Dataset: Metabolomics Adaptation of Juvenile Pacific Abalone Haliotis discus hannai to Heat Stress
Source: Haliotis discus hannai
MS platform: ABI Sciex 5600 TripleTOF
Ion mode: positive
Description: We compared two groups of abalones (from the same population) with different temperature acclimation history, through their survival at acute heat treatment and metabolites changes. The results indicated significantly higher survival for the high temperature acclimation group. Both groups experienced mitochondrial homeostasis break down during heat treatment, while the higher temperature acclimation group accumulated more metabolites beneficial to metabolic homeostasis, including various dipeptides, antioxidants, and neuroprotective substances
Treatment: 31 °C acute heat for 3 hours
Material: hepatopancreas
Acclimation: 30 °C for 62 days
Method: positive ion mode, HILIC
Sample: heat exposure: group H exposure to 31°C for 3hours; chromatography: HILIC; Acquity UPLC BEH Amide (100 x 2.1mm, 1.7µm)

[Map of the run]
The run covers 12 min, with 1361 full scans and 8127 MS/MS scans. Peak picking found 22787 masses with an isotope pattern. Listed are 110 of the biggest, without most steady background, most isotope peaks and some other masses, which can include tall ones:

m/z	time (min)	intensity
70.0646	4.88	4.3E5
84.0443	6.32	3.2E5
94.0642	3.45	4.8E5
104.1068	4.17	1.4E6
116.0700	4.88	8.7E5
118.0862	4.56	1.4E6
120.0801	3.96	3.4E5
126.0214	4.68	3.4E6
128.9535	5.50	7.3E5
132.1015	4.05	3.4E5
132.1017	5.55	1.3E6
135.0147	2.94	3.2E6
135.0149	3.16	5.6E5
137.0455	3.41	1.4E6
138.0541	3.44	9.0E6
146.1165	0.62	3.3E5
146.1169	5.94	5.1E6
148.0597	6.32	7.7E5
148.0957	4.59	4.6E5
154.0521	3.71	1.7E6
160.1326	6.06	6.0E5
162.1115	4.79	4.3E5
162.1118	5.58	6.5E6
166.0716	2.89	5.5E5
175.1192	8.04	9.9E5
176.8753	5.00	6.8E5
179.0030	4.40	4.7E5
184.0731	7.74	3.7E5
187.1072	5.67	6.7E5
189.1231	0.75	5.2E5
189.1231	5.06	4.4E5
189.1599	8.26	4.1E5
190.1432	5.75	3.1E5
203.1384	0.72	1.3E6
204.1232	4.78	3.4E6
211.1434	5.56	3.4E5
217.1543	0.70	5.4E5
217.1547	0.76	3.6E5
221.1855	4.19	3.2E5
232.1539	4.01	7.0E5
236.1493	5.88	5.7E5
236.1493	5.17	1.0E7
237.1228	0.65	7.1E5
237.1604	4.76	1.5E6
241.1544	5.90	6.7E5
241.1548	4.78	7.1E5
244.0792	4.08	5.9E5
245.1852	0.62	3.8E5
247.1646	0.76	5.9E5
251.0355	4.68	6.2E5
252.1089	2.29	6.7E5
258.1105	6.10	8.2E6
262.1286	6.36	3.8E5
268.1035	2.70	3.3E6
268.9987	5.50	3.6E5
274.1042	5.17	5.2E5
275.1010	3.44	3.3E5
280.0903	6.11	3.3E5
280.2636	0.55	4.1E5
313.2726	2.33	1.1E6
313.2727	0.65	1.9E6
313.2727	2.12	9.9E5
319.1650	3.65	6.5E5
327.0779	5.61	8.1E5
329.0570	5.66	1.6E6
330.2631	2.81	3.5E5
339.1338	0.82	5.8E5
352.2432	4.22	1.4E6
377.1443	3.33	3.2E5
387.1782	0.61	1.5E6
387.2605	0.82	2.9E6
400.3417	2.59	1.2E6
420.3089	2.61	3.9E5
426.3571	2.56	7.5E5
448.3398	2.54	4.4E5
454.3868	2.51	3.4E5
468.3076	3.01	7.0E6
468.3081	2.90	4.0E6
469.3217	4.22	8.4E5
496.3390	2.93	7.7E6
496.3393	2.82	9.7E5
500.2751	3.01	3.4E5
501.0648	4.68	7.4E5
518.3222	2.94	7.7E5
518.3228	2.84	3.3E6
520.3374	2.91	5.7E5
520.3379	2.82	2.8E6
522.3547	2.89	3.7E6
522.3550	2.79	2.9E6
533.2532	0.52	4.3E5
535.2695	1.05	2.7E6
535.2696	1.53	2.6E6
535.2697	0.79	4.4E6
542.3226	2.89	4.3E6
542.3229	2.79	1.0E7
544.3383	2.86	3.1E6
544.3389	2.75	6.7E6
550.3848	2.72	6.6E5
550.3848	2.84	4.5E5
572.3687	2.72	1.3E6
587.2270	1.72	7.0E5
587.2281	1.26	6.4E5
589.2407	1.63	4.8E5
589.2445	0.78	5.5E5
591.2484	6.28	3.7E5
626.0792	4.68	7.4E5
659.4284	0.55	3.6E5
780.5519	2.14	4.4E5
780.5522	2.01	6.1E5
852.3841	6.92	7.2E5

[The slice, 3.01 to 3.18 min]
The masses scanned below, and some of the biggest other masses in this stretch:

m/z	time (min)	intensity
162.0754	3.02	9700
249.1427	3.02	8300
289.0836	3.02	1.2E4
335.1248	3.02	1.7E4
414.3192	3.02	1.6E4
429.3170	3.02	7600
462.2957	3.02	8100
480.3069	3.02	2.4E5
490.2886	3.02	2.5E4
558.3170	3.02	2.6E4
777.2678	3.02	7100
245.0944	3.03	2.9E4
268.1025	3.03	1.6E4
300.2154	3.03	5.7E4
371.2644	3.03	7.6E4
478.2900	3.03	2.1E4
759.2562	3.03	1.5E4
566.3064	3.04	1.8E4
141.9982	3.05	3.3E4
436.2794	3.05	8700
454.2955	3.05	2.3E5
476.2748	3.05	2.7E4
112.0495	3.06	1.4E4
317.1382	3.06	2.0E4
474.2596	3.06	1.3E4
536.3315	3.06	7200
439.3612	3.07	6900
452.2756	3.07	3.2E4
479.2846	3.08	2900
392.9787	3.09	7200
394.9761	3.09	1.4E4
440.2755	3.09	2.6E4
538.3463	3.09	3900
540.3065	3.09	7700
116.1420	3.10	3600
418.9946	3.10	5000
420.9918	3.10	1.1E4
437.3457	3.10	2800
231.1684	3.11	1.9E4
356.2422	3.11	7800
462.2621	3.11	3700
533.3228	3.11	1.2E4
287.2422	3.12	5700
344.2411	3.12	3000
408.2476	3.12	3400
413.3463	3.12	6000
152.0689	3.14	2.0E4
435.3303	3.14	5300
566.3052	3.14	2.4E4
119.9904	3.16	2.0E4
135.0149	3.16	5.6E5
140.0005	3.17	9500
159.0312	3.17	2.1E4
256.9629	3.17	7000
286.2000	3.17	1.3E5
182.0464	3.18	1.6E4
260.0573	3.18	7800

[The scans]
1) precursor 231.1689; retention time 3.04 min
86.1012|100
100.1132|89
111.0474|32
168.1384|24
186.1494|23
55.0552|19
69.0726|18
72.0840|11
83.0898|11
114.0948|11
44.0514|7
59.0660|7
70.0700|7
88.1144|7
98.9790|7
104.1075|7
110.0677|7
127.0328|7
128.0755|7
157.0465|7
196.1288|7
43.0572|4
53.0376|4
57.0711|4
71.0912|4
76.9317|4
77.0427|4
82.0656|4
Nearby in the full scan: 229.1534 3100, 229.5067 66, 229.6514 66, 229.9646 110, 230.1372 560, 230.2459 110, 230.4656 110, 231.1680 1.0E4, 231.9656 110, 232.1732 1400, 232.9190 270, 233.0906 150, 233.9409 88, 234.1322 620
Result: Ion formula C11H23N2O3+; adduct and structure open. A better scan would help confirm this. Much of the strong signal is not assigned to this ion.

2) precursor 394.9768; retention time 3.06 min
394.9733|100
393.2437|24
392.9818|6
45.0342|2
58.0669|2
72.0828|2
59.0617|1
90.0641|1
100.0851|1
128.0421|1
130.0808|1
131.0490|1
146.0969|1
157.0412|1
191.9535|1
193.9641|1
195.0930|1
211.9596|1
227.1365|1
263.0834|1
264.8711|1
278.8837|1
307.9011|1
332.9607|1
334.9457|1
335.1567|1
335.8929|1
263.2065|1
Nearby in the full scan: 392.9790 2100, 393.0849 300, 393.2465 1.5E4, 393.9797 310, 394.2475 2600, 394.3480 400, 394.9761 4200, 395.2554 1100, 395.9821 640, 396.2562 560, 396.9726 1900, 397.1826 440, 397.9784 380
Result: Fragments with one fitting formula: 72.0828 C4H10N+, 58.0669 C3H8N+, 45.0342 C2H5O+.

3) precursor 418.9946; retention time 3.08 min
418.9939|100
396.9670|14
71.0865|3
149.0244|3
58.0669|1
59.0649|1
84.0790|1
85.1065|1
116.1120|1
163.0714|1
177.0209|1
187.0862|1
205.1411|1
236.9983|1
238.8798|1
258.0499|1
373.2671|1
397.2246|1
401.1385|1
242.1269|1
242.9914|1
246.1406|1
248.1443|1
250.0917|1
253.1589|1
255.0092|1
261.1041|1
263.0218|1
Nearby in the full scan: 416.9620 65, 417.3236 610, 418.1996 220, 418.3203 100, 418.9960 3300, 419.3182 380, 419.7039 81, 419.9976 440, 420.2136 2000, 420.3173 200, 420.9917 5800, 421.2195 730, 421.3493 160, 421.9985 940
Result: Fragments with one fitting formula: 71.0865 C5H11+, 58.0669 C3H8N+.

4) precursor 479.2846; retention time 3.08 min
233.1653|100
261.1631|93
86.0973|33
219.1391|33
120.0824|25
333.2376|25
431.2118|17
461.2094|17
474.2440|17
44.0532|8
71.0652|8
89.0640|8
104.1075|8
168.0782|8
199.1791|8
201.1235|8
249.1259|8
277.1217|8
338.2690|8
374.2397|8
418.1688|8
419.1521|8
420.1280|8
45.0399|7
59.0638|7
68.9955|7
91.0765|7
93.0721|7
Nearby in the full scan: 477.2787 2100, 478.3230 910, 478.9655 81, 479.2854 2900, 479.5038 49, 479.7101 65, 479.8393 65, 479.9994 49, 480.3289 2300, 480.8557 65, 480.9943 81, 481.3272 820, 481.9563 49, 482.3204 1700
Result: Fragments with one fitting formula: 120.0824 C8H10N+, 104.1075 C5H14NO+, 93.0721 C7H9+, 91.0765 C4H11O2+, 86.0973 C5H12N+. Possible markers: 120.0824 (phenylalanine immonium), 86.0973 (leucine or isoleucine immonium).

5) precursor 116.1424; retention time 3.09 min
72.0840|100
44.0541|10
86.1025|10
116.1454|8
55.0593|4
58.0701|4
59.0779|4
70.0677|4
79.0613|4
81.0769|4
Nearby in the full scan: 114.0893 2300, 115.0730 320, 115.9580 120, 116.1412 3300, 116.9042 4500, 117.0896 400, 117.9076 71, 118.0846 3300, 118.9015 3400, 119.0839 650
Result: Tentative composition C7H18N+. The call may need more than this one scan. Much of the strong signal is not assigned to this ion.

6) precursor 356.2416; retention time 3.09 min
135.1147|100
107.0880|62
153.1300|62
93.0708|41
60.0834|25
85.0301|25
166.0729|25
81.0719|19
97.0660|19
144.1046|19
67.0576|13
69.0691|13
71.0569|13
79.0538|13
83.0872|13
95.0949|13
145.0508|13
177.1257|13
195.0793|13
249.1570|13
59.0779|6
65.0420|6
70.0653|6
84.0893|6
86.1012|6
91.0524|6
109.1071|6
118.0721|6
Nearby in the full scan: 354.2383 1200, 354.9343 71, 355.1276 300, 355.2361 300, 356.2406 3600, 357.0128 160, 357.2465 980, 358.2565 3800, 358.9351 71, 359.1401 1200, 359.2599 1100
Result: Likely formula C19H33NO5 ([M+H]+, ion C19H34NO5+). A better scan would help confirm this.
Assigned peaks:
  m/z 166.0729 C5H12NO5+
  m/z 153.1300 C10H17O+
  m/z 145.0508 C6H9O4+
  m/z 144.1046 C7H14NO2+
  m/z 107.0880 C8H11+
  m/z 97.0660 C6H9O+
  m/z 93.0708 C7H9+
  m/z 85.0301 C4H5O2+
  m/z 83.0872 C6H11+
  m/z 81.0719 C6H9+
  m/z 79.0538 C6H7+
  m/z 70.0653 C4H8N+
  m/z 69.0691 C5H9+

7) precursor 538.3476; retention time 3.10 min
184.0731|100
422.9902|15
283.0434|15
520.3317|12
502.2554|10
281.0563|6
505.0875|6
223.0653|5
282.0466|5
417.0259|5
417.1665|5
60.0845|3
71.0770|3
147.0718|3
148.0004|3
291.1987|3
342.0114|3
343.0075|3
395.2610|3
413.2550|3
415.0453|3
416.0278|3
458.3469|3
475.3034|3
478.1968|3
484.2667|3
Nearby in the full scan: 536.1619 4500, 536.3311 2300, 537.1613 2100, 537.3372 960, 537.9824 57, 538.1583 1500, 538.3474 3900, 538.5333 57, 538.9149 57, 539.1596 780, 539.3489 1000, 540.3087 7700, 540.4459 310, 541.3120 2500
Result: Tentative composition C26H53NO8P+.
Assigned peaks:
  m/z 184.0731 C5H15NO4P+

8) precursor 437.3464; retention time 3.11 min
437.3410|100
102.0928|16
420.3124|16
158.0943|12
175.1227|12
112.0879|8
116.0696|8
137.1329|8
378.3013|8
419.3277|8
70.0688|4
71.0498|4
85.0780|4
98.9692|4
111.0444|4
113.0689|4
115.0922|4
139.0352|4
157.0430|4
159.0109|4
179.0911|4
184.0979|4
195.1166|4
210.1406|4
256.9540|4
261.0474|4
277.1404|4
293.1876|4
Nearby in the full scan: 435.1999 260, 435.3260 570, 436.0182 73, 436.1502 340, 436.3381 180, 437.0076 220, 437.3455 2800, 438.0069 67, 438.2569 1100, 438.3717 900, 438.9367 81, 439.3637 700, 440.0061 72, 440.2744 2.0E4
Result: Fragments with one fitting formula: 85.0780 C4H9N2+. Candidate ion formulas, none certain: C24H45N4O3+, score 0.17.

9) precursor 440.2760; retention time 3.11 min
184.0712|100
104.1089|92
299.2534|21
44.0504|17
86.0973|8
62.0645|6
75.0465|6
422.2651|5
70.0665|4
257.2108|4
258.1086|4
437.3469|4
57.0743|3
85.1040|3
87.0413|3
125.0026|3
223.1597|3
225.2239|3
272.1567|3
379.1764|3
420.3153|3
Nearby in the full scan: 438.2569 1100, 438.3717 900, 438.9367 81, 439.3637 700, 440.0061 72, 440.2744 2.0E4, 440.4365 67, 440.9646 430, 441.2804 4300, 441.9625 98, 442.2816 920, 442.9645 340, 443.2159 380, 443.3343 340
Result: Ion formula C20H43NO7P+; adduct and structure open. Likely class: Glycerophospholipids. A better scan would help confirm this.
Assigned peaks:
  m/z 104.1089 C5H14NO+
  m/z 86.0973 C5H12N+
  m/z 44.0504 C2H6N+

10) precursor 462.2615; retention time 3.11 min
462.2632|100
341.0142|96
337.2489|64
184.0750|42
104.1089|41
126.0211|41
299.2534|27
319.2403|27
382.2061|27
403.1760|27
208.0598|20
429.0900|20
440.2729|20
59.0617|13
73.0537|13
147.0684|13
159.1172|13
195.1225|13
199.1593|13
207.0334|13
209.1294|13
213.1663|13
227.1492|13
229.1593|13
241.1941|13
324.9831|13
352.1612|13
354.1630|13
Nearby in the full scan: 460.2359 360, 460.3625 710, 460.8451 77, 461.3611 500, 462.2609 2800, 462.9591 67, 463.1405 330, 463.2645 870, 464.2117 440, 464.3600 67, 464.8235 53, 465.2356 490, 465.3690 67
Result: Lipid: LPC 14:3 (C22H40NO7P, [M+H]+).
Assigned peaks:
  m/z 462.2632 C22H41NO7P+ precursor
  m/z 319.2403 C17H36O3P+
  m/z 229.1593 C16H21O+
  m/z 213.1663 C16H21+
  m/z 184.0750 C5H15NO4P+
  m/z 159.1172 C12H15+
  m/z 126.0211 C5H4NO3+
  m/z 104.1089 C5H14NO+

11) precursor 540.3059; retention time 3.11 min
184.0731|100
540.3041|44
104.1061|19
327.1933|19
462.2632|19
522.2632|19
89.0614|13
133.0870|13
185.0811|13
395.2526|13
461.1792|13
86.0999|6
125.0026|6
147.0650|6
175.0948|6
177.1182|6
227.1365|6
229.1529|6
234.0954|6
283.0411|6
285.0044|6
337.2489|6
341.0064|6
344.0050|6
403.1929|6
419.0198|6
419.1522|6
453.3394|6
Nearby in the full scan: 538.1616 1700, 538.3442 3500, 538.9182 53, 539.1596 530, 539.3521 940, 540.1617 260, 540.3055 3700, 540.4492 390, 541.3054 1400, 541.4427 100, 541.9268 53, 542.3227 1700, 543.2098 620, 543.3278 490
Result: Tentative composition C28H47NO7P+.
Assigned peaks:
  m/z 462.2632 C22H41NO7P+ loss of C6H6
  m/z 403.1929 C19H32O7P+
  m/z 327.1933 C14H32O6P+
  m/z 234.0954 C16H12NO+
  m/z 185.0811 C9H13O4+
  m/z 184.0731 C5H15NO4P+
  m/z 147.0650 C6H11O4+

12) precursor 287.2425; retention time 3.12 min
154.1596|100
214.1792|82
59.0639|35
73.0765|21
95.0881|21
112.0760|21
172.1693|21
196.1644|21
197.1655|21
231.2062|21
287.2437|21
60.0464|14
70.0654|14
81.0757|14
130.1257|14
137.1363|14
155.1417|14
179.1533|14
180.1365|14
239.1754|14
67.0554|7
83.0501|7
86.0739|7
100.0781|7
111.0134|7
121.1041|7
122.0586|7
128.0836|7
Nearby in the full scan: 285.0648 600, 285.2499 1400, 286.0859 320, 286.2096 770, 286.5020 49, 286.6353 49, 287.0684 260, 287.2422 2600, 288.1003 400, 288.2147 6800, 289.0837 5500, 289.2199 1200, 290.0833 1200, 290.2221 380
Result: Fragments with one fitting formula: 154.1596 C10H20N+, 73.0765 C3H9N2+, 70.0654 C4H8N+, 67.0554 C5H7+, 60.0464 C2H6NO+.

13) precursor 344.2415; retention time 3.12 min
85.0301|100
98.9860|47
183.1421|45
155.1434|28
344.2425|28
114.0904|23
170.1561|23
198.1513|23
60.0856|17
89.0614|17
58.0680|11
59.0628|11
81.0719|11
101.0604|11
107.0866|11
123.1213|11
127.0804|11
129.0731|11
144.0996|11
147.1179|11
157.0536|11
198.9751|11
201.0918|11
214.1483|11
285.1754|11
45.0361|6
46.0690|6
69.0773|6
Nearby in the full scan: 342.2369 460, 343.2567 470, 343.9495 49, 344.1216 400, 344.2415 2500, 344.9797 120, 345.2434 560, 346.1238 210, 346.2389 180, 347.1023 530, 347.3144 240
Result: Tentative composition C18H34NO5+.

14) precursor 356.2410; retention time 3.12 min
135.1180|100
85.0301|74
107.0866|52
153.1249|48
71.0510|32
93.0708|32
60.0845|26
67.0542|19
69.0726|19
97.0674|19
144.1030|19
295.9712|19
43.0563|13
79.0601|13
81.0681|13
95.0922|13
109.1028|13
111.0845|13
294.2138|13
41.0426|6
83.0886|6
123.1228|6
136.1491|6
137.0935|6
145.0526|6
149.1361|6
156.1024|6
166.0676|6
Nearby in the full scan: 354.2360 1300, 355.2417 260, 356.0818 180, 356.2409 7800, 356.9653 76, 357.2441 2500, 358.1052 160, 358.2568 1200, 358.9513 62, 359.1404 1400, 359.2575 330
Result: CAR 12:2;O, C19H33NO5, [M+H]+; acylcarnitine by its class-specific fragments.
Assigned peaks:
  m/z 166.0676 C12H8N+
  m/z 156.1024 C8H14NO2+
  m/z 144.1030 C7H14NO2+
  m/z 135.1180 C10H15+
  m/z 109.1028 C8H13+
  m/z 107.0866 C8H11+
  m/z 93.0708 C7H9+
  m/z 85.0301 C4H5O2+
  m/z 71.0510 C4H7O+
  m/z 67.0542 C5H7+

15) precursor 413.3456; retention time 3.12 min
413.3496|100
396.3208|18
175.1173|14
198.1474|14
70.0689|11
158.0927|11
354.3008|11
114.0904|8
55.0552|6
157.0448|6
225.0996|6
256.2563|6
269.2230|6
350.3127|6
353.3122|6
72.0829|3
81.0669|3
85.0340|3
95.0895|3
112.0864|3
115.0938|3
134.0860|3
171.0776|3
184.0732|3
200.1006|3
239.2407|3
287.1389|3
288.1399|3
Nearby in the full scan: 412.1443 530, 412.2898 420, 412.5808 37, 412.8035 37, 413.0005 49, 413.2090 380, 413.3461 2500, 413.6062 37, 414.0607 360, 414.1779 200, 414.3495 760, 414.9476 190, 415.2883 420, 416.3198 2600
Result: Tentative composition C22H45N4O3+.

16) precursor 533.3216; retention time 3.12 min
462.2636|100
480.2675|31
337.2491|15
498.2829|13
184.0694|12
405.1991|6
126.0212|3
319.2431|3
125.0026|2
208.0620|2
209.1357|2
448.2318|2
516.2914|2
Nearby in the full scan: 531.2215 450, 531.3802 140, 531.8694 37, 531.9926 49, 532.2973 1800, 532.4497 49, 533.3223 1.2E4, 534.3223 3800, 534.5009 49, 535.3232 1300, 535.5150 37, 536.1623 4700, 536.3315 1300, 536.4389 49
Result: Tentative composition C26H49N2O7S+. This ion alone may not settle the call.

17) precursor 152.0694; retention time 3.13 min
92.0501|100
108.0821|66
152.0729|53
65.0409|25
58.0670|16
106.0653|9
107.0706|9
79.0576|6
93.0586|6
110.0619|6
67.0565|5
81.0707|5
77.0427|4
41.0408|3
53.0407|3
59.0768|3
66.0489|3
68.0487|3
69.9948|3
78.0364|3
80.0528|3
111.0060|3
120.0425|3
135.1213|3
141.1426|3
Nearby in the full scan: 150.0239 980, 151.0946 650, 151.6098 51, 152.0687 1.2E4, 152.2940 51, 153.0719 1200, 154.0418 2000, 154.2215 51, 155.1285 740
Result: Ion formula C8H10NO2+; adduct and structure open.
Assigned peaks:
  m/z 152.0729 C8H10NO2+ precursor
  m/z 110.0619 C6H8NO+ loss of C2H2O
  m/z 108.0821 C7H10N+ loss of CO2
  m/z 106.0653 C7H8N+ loss of CH2O2
  m/z 92.0501 C6H6N+ loss of C2H4O2
  m/z 81.0707 C6H9+ loss of C2HNO2
Structure candidates for C8H10NO2 [M]+, most likely first:
  1,6-dimethylpyridin-1-ium-2-carboxylic acid, Cc1cccc(C(=O)O)[n+]1C (10%)
  1,5-dimethylpyridin-1-ium-3-carboxylic acid, Cc1cc(C(=O)O)c[n+](C)c1 (3%)
  Cc1ccc(C(=O)O)[n+](C)c1 (in silico) (3%)
  not listed (84%)

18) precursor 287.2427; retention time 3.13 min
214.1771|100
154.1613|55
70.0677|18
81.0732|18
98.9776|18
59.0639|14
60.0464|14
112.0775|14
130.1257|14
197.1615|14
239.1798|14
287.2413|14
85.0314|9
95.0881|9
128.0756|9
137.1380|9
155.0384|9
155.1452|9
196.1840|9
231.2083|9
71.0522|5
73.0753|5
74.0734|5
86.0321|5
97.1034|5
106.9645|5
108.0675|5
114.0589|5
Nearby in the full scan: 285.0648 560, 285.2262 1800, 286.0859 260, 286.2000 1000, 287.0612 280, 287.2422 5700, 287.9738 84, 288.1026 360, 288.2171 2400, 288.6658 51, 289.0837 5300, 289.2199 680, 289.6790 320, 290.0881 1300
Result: Fragments with one fitting formula: 60.0464 C2H6NO+.

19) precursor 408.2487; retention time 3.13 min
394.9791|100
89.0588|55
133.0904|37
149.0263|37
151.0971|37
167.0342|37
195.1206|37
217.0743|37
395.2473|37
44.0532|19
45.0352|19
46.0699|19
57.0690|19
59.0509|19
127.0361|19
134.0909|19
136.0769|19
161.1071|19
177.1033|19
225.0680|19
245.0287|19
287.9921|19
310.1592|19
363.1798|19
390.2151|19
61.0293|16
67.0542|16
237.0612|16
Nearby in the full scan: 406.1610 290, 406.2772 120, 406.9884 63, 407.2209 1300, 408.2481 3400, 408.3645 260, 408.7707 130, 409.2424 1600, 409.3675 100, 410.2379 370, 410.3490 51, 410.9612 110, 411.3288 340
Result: Fragments with one fitting formula: 61.0293 C2H5O2+, 59.0509 C3H7O+, 57.0690 C4H9+, 45.0352 C2H5O+.

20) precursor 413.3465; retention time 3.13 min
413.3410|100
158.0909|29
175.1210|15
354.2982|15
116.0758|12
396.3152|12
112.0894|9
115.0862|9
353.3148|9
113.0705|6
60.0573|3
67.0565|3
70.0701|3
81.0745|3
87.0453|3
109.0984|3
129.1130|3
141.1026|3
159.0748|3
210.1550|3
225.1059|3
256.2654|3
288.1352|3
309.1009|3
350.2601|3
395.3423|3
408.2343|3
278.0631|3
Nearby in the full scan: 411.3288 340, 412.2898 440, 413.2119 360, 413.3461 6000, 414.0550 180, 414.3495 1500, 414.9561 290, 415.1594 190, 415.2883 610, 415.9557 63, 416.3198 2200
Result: Losses from the precursor: H2O to 395.3423. Fragments with one fitting formula: 129.1130 C5H13N4+, 115.0862 C5H11N2O+, 87.0453 C4H7O2+.

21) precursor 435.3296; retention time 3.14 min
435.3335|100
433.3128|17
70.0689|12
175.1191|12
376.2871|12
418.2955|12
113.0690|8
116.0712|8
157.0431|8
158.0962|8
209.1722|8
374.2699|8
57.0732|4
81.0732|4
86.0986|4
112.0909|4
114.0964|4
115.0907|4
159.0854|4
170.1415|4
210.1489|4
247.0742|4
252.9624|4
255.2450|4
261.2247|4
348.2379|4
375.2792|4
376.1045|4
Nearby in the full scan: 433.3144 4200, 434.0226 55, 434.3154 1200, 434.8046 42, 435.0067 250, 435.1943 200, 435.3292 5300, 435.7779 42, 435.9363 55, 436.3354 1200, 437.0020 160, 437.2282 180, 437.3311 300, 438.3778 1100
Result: Tentative composition C22H44N4NaO3+. This ion alone may not settle the call.

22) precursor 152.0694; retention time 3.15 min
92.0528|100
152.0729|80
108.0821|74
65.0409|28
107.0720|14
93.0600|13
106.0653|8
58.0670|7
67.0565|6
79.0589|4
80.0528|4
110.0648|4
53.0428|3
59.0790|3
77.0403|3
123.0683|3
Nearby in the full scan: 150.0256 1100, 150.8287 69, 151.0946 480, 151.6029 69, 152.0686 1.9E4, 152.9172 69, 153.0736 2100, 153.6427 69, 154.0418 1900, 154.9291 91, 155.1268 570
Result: Ion formula C8H10NO2+; adduct and structure open.

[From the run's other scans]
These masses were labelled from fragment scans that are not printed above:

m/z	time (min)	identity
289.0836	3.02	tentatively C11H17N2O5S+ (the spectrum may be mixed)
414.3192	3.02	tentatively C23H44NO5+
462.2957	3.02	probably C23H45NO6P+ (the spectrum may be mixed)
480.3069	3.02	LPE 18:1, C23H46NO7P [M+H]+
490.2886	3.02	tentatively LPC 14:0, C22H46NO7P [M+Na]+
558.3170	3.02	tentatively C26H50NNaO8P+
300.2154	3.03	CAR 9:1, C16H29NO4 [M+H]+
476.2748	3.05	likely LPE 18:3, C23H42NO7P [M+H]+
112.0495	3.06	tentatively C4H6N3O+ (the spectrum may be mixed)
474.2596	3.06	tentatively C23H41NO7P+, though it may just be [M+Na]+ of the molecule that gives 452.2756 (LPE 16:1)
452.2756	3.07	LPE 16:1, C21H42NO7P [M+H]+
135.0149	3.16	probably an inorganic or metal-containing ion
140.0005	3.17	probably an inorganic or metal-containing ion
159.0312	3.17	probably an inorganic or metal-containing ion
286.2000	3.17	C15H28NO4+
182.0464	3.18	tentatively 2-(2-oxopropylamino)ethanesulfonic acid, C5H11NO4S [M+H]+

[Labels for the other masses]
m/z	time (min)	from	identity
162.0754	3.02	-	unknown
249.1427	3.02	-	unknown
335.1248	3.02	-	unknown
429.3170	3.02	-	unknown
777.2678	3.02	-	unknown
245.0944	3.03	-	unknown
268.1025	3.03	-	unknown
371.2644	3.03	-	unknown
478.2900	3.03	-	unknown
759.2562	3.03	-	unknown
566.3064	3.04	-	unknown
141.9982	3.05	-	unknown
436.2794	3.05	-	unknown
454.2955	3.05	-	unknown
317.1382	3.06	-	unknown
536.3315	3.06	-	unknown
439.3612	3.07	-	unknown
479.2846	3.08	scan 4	unknown
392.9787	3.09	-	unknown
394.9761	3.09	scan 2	unknown
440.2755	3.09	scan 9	probably C20H43NO7P+
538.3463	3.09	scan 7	tentatively C26H53NO8P+
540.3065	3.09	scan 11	tentatively C28H47NO7P+
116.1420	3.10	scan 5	tentatively C7H18N+ (the spectrum may be mixed)
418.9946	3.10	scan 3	unknown
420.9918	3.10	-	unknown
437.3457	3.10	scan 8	unknown
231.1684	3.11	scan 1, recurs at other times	probably C11H23N2O3+ (the spectrum may be mixed) (perhaps background, or a peak's tail)
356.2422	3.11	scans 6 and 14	CAR 12:2;O, C19H33NO5 [M+H]+
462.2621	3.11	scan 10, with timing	LPC 14:3, C22H40NO7P [M+H]+, though it may just be an in-source fragment of the molecule that gives 540.3065 (tentatively C28H47NO7P+)
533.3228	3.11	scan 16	tentatively C26H49N2O7S+
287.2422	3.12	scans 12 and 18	unknown
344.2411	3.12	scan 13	tentatively C18H34NO5+
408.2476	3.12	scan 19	unknown
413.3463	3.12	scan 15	tentatively C22H45N4O3+
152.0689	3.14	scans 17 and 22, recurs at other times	C8H10NO2+ (perhaps background, or a peak's tail)
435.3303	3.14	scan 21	tentatively C22H44N4NaO3+
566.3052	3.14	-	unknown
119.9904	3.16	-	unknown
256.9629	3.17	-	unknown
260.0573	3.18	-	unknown